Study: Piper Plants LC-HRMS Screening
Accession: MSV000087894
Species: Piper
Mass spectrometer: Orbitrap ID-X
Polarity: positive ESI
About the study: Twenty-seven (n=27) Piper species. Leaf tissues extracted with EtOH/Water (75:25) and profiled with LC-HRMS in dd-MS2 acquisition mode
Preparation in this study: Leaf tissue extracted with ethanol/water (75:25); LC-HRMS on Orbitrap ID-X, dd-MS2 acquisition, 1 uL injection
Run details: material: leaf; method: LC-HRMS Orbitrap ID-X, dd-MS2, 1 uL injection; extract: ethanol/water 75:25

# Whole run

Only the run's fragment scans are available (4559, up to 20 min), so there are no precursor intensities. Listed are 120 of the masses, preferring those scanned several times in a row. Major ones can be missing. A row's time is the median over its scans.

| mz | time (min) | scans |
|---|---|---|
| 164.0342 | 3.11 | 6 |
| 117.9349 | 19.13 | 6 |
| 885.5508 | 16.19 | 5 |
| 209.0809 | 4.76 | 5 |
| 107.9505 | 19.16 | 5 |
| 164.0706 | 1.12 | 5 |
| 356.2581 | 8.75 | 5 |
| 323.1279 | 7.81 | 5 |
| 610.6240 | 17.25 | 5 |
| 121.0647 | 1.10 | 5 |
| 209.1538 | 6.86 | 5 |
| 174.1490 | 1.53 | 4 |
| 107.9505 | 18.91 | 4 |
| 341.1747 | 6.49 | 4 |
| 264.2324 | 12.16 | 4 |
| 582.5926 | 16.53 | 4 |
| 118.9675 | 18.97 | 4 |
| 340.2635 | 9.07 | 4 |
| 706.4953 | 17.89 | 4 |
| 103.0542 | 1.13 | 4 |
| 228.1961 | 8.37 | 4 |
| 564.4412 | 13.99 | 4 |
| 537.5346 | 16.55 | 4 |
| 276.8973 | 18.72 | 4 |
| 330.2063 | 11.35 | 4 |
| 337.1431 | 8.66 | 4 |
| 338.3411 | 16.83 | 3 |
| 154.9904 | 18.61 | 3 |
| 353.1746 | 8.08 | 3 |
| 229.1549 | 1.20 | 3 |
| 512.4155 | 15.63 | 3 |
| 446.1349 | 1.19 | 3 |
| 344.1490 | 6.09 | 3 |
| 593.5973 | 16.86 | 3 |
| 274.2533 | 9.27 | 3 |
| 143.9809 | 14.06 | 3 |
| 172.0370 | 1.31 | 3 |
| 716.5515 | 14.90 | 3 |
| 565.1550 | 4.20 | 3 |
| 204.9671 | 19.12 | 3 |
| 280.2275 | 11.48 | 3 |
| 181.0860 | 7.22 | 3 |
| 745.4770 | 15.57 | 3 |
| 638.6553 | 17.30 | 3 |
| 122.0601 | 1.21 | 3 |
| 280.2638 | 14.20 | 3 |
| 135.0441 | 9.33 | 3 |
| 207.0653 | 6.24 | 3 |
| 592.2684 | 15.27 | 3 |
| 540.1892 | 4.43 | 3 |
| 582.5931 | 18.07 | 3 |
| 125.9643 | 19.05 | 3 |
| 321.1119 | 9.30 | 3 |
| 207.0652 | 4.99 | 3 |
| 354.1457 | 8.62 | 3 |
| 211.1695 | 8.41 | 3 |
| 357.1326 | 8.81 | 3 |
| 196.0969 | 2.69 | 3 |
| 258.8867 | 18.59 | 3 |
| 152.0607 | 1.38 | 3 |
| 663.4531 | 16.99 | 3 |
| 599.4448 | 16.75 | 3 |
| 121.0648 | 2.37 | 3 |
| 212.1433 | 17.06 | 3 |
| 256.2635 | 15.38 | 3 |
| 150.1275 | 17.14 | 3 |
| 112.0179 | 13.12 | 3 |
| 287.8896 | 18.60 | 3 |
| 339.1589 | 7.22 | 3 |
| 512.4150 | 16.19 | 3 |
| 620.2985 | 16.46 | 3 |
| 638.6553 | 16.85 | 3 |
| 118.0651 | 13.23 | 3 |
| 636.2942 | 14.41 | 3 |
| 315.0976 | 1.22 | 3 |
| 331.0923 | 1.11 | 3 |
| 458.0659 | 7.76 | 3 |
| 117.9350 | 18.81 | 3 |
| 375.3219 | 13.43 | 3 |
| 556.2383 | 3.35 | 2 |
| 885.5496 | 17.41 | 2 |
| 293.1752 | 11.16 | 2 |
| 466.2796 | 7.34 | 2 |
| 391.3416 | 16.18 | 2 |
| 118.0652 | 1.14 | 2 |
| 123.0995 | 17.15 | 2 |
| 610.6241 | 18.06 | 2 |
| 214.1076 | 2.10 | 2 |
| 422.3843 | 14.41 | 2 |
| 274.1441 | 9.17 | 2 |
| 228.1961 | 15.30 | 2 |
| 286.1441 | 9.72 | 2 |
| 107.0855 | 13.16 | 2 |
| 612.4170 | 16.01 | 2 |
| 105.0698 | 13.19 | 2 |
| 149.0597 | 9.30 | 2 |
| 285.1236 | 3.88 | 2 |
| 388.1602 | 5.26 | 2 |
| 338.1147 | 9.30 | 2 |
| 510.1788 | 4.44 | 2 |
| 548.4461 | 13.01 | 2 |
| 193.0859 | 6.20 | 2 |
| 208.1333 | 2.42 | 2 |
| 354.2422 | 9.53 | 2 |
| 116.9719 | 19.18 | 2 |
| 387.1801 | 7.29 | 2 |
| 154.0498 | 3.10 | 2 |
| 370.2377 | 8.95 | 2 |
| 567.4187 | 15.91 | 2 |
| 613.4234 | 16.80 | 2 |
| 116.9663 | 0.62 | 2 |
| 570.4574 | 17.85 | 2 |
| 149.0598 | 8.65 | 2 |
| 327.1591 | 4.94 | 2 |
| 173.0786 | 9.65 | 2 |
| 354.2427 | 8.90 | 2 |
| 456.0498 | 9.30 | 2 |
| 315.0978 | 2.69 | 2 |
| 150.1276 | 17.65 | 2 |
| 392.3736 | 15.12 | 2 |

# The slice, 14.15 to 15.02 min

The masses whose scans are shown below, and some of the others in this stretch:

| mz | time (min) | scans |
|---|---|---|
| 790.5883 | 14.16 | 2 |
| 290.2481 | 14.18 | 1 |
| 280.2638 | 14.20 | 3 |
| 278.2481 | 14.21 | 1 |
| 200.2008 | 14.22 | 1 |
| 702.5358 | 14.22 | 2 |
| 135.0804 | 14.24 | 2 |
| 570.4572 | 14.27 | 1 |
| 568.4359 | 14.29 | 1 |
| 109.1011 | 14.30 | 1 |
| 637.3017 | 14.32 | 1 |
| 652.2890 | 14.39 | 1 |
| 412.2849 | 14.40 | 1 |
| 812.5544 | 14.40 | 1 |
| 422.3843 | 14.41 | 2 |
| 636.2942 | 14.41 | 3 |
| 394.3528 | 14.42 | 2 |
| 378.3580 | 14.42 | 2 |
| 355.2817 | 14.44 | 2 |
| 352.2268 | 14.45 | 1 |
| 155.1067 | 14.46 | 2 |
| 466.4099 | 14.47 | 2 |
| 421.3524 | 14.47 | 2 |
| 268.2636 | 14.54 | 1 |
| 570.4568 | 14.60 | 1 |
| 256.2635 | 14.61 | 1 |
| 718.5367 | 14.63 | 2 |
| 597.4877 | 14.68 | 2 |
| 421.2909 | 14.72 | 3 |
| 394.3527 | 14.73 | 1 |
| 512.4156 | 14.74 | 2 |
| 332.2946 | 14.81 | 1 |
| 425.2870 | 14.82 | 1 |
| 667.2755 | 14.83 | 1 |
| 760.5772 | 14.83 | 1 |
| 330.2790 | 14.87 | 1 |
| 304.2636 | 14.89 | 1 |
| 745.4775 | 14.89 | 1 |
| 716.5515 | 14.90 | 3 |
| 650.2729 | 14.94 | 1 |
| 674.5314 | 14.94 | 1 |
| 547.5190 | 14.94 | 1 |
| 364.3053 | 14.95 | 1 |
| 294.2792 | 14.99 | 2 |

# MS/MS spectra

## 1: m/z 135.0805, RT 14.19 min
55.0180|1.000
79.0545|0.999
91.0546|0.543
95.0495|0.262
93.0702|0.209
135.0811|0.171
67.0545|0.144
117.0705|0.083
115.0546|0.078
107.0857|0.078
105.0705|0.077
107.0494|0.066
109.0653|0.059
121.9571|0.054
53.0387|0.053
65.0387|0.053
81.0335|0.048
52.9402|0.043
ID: The ion is C9H11O+. Confidence 0.99.
Annotated peaks: m/z 53.0387 C4H5+ | m/z 55.0180 C3H3O+ | m/z 65.0387 C5H5+ | m/z 67.0545 C5H7+ | m/z 79.0545 C6H7+ | m/z 81.0335 C5H5O+ | m/z 91.0546 C7H7+ | m/z 93.0702 C7H9+ | m/z 95.0495 C6H7O+ | m/z 105.0705 C8H9+ | m/z 107.0494 C7H7O+ | m/z 107.0857 C8H11+ | m/z 109.0653 C7H9O+ | m/z 117.0705 C9H9+ | m/z 135.0811 precursor

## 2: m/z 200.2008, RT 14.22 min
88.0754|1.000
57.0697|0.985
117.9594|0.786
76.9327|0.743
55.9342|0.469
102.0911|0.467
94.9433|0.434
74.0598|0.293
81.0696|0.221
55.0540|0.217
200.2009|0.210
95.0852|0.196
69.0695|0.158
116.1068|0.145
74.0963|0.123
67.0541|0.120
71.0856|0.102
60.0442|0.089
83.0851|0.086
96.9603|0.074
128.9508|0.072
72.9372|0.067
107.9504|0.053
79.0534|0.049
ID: Likely formula C12H25NO ([M+H]+, ion C12H26NO+). Confidence 0.97.
Ranked candidates for C12H25NO [M+H]+: 0.21 Dodecanamide, CCCCCCCCCCCC(N)=O | 0.79 not listed
Annotated peaks: m/z 55.0540 C4H7+ | m/z 57.0697 C4H9+ | m/z 60.0442 C2H6NO+ | m/z 67.0541 C5H7+ | m/z 69.0695 C5H9+ | m/z 71.0856 C5H11+ | m/z 74.0598 C3H8NO+ | m/z 74.0963 C4H12N+ | m/z 79.0534 C6H7+ | m/z 81.0696 C6H9+ | m/z 83.0851 C6H11+ | m/z 88.0754 C4H10NO+ | m/z 95.0852 C7H11+ | m/z 102.0911 C5H12NO+ | m/z 116.1068 C6H14NO+ | m/z 200.2009 precursor

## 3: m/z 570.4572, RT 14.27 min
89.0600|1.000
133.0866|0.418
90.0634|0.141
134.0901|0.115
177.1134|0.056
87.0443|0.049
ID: Tentative composition C29H64NO9+. The call may need more than this one scan. Confidence 0.66.
Annotated peaks: m/z 87.0443 C4H7O2+ | m/z 89.0600 C4H9O2+ | m/z 133.0866 C6H13O3+

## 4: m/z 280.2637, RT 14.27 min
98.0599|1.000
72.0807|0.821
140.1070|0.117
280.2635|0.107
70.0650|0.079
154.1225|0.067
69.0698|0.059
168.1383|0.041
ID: A weak lead: FA 14:1 amide of pyrrolidine, C18H33NO, [M+H]+. Confidence 0.51.
Annotated peaks: m/z 69.0698 C5H9+ | m/z 70.0650 C4H8N+ | m/z 72.0807 C4H10N+ | m/z 98.0599 C5H8NO+ | m/z 140.1070 C8H14NO+ | m/z 154.1225 C9H16NO+ | m/z 168.1383 C10H18NO+ | m/z 280.2635 precursor

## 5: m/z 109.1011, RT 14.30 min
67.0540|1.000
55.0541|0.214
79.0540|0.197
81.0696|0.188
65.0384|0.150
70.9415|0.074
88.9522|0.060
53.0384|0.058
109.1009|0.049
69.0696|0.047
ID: The ion is C8H13+. May be an in-source fragment. Confidence 1.00.
Annotated peaks: m/z 53.0384 C4H5+ | m/z 55.0541 C4H7+ | m/z 65.0384 C5H5+ | m/z 67.0540 C5H7+ | m/z 69.0696 C5H9+ | m/z 79.0540 C6H7+ | m/z 81.0696 C6H9+ | m/z 109.1009 precursor

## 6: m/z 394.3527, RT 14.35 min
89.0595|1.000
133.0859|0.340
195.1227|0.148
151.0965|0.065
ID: Likely formula C21H44O5 ([M+NH4]+, ion C21H48NO5+). Confidence 0.97. Class: Organooxygen compounds.
Ranked candidates for C21H44O5 [M+NH4]+: 0.13 2-[2-[2-(2-tridecoxyethoxy)ethoxy]ethoxy]ethanol, CCCCCCCCCCCCCOCCOCCOCCOCCO | 0.06 2-[2-[2-(2-tridecan-7-yloxyethoxy)ethoxy]ethoxy]ethanol, CCCCCCC(CCCCCC)OCCOCCOCCOCCO | 0.04 CCCCCCCCCCCC(C)OCCOCCOCCOCCO (in silico) | 0.77 not listed
Annotated peaks: m/z 151.0965 C6H15O4+ | m/z 195.1227 C8H19O5+

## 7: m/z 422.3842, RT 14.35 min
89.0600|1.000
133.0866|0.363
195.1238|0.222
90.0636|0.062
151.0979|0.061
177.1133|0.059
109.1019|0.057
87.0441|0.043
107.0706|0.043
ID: Likely formula C23H48O5 ([M+NH4]+, ion C23H52NO5+). This scan alone may not settle the call. Confidence 0.86.
Ranked candidates for C23H48O5 [M+NH4]+: 0.39 2-[2-[2-(2-pentadecoxyethoxy)ethoxy]ethoxy]ethanol, CCCCCCCCCCCCCCCOCCOCCOCCOCCO | 0.61 not listed
Annotated peaks: m/z 87.0441 C4H7O2+ | m/z 107.0706 C4H11O3+ | m/z 109.1019 C8H13+

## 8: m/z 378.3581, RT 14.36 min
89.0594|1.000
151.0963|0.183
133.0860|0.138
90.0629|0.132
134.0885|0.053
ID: Likely formula C21H44O4 ([M+NH4]+, ion C21H48NO4+). Confidence 0.98. Class: Organooxygen compounds.
Ranked candidates for C21H44O4 [M+NH4]+: 0.48 2-[2-(2-pentadecoxyethoxy)ethoxy]ethanol, CCCCCCCCCCCCCCCOCCOCCOCCO | 0.52 not listed
Annotated peaks: m/z 151.0963 C6H15O4+

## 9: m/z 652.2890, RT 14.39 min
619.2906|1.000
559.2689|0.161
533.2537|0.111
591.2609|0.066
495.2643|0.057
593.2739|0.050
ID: Ranked ion formulas (unconfirmed): C37H43NNaO8+, score 0.12. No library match.

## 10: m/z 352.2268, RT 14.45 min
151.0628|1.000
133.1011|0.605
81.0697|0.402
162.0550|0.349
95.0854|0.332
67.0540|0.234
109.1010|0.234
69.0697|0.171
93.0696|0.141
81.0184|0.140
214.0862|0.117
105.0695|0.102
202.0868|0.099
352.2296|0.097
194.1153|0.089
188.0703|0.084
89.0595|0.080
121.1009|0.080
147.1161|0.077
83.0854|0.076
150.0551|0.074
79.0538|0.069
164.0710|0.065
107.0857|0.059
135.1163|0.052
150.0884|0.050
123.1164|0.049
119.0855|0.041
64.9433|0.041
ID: Tentative composition C23H30NO2+. Confidence 0.80.
Annotated peaks: m/z 67.0540 C5H7+ | m/z 69.0697 C5H9+ | m/z 79.0538 C6H7+ | m/z 81.0697 C6H9+ | m/z 83.0854 C6H11+ | m/z 93.0696 C7H9+ | m/z 95.0854 C7H11+ | m/z 105.0695 C8H9+ | m/z 107.0857 C8H11+ | m/z 109.1010 C8H13+ | m/z 119.0855 C9H11+ | m/z 121.1009 C9H13+ | m/z 123.1164 C9H15+ | m/z 133.1011 C10H13+ | m/z 135.1163 C10H15+ | m/z 147.1161 C11H15+ | m/z 150.0551 C8H8NO2+ | m/z 151.0628 C8H9NO2+• | m/z 162.0550 C9H8NO2+ | m/z 164.0710 C9H10NO2+ | m/z 188.0703 C11H10NO2+ | m/z 202.0868 C12H12NO2+ | m/z 214.0862 C13H12NO2+ | m/z 352.2296 precursor

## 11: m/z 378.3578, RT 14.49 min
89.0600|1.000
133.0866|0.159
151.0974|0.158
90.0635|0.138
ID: By mass alone: 151.0974 C7H11N4+, 89.0600 C4H9O2+. Possible markers: 89.0600 (polyethylene glycol unit). No confident formula. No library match.

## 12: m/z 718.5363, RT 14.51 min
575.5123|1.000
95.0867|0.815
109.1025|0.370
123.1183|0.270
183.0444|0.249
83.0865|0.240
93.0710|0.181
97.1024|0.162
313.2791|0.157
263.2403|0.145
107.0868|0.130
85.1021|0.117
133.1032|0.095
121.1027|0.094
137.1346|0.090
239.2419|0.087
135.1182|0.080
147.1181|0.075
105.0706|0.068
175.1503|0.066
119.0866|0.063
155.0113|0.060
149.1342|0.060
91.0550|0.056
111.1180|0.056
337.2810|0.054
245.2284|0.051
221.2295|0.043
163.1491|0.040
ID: Tentative composition C39H77NO8P+.

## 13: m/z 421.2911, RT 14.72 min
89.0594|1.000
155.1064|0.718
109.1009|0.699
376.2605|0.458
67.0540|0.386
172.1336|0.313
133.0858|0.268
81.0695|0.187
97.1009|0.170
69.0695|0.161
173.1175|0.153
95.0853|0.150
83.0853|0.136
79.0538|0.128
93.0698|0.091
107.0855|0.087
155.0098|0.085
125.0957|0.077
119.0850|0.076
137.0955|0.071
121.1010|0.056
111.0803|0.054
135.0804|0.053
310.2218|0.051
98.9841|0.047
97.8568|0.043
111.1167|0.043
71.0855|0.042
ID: By mass alone: 173.1175 C9H17O3+, 172.1336 C9H18NO2+, 155.1064 C9H15O2+, 137.0955 C9H13O+, 135.0804 C9H11O+, 133.0858 C6H13O3+, 125.0957 C8H13O+, 121.1010 C9H13+, 119.0850 C9H11+, 111.0803 C7H11O+, 109.1009 C8H13+, 107.0855 C8H11+, 97.1009 C7H13+, 95.0853 C7H11+, 93.0698 C7H9+, 89.0594 C4H9O2+, 83.0853 C6H11+, 81.0695 C6H9+, 79.0538 C6H7+, 69.0695 C5H9+, 67.0540 C5H7+. Possible markers: 133.0858 (polyethylene glycol unit), 89.0594 (polyethylene glycol unit). Ranked ion formulas (unconfirmed): C20H41N2O7+, score 0.46. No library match.

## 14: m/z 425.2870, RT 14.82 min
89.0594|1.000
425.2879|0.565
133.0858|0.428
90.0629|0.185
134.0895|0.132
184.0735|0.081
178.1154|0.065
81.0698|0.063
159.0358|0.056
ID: By mass alone: 133.0858 C6H13O3+, 89.0594 C4H9O2+, 81.0698 C6H9+. Possible markers: 133.0858 (polyethylene glycol unit), 89.0594 (polyethylene glycol unit). No confident formula. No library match.

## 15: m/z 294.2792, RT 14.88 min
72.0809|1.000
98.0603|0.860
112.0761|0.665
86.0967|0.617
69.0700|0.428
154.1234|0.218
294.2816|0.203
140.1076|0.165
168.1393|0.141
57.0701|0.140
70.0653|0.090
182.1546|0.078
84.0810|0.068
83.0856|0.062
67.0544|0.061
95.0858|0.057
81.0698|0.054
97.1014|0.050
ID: A weak lead: FA 15:1 amide of pyrrolidine, C19H35NO, [M+H]+. Confidence 0.62.
Annotated peaks: m/z 57.0701 C4H9+ | m/z 67.0544 C5H7+ | m/z 69.0700 C5H9+ | m/z 70.0653 C4H8N+ | m/z 72.0809 C4H10N+ | m/z 81.0698 C6H9+ | m/z 83.0856 C6H11+ | m/z 84.0810 C5H10N+ | m/z 86.0967 C5H12N+ | m/z 95.0858 C7H11+ | m/z 97.1014 C7H13+ | m/z 98.0603 C5H8NO+ | m/z 112.0761 C6H10NO+ | m/z 140.1076 C8H14NO+ | m/z 182.1546 C11H20NO+ | m/z 294.2816 precursor

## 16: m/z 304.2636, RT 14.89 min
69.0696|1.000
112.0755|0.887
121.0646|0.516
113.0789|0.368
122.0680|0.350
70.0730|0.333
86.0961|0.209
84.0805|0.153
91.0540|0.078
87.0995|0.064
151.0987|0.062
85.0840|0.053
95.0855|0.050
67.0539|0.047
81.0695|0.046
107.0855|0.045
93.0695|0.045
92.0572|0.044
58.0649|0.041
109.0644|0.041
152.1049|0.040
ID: A weak lead: FA 15:3 amide of piperidine, C20H33NO, [M+H]+. Confidence 0.59.
Annotated peaks: m/z 58.0649 C3H8N+ | m/z 67.0539 C5H7+ | m/z 69.0696 C5H9+ | m/z 81.0695 C6H9+ | m/z 84.0805 C5H10N+ | m/z 86.0961 C5H12N+ | m/z 91.0540 C7H7+ | m/z 93.0695 C7H9+ | m/z 95.0855 C7H11+ | m/z 107.0855 C8H11+ | m/z 109.0644 C7H9O+ | m/z 112.0755 C6H10NO+ | m/z 121.0646 C8H9O+

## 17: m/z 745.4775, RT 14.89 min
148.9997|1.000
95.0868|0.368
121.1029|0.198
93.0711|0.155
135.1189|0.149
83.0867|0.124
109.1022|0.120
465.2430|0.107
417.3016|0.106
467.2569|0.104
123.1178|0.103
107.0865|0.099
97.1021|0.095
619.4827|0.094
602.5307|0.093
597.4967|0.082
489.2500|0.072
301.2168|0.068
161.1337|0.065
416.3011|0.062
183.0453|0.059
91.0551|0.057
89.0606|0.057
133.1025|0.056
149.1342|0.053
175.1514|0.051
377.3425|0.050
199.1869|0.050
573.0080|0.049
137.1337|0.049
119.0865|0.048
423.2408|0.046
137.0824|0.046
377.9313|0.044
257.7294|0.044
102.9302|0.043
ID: The ion is C41H71NaO8P+. This ion alone may not settle the call.

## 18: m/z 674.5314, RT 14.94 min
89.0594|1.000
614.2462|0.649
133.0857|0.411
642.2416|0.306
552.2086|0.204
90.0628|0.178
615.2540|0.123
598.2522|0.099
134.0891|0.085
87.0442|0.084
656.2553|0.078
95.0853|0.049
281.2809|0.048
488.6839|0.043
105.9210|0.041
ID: Tentative composition C34H74NO11+. What was isolated is the M+2 isotope of that ion.

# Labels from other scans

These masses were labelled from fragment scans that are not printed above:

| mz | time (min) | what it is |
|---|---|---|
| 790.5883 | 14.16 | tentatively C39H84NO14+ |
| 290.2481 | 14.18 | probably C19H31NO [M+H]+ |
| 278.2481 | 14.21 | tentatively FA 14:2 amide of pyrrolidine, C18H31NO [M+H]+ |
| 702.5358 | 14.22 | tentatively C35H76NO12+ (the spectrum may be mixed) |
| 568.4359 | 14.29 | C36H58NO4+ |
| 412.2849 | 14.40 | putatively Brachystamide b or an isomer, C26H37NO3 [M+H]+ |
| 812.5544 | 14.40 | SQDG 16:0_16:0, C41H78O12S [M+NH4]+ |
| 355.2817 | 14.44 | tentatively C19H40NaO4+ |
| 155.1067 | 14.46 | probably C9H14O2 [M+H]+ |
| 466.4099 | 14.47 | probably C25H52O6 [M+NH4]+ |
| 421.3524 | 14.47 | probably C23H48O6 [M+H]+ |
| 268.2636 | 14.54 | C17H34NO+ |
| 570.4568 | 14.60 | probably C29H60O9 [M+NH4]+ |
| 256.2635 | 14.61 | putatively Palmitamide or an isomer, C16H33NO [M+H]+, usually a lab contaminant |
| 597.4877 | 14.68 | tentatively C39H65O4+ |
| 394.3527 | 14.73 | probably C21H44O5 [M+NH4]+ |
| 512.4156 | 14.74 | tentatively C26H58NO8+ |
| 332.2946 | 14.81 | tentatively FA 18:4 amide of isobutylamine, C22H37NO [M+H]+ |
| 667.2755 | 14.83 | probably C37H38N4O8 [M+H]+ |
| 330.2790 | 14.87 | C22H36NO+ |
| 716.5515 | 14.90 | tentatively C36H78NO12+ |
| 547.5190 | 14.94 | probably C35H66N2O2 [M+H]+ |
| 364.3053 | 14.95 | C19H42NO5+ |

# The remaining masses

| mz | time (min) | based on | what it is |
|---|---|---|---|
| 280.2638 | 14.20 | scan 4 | tentatively FA 14:1 amide of pyrrolidine, C18H33NO [M+H]+ |
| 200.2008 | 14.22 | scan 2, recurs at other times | probably C12H25NO [M+H]+ (perhaps background, or a peak's tail) |
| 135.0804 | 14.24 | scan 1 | C9H11O+ |
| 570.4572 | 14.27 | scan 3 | tentatively C29H64NO9+ |
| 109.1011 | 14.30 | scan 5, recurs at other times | C8H13+ (perhaps background, or a peak's tail) |
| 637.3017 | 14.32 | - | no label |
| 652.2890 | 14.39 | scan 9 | no label |
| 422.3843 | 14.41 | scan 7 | probably C23H48O5 [M+NH4]+ |
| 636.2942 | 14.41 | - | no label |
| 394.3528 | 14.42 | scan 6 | probably C21H44O5 [M+NH4]+ |
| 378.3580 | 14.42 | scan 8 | probably C21H44O4 [M+NH4]+ |
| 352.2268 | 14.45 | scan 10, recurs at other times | tentatively C23H30NO2+ (perhaps background, or a peak's tail) |
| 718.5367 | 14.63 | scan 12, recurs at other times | tentatively C39H77NO8P+ (perhaps background, or a peak's tail) |
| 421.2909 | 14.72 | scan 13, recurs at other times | no label (perhaps background, or a peak's tail) |
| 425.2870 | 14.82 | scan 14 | no label |
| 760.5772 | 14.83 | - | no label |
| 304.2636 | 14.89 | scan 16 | tentatively FA 15:3 amide of piperidine, C20H33NO [M+H]+ |
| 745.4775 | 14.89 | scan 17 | probably C41H71NaO8P+ |
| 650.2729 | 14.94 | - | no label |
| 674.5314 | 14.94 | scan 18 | perhaps an isotope peak of C34H74NO11+ |
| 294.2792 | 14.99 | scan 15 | tentatively FA 15:1 amide of pyrrolidine, C19H35NO [M+H]+ |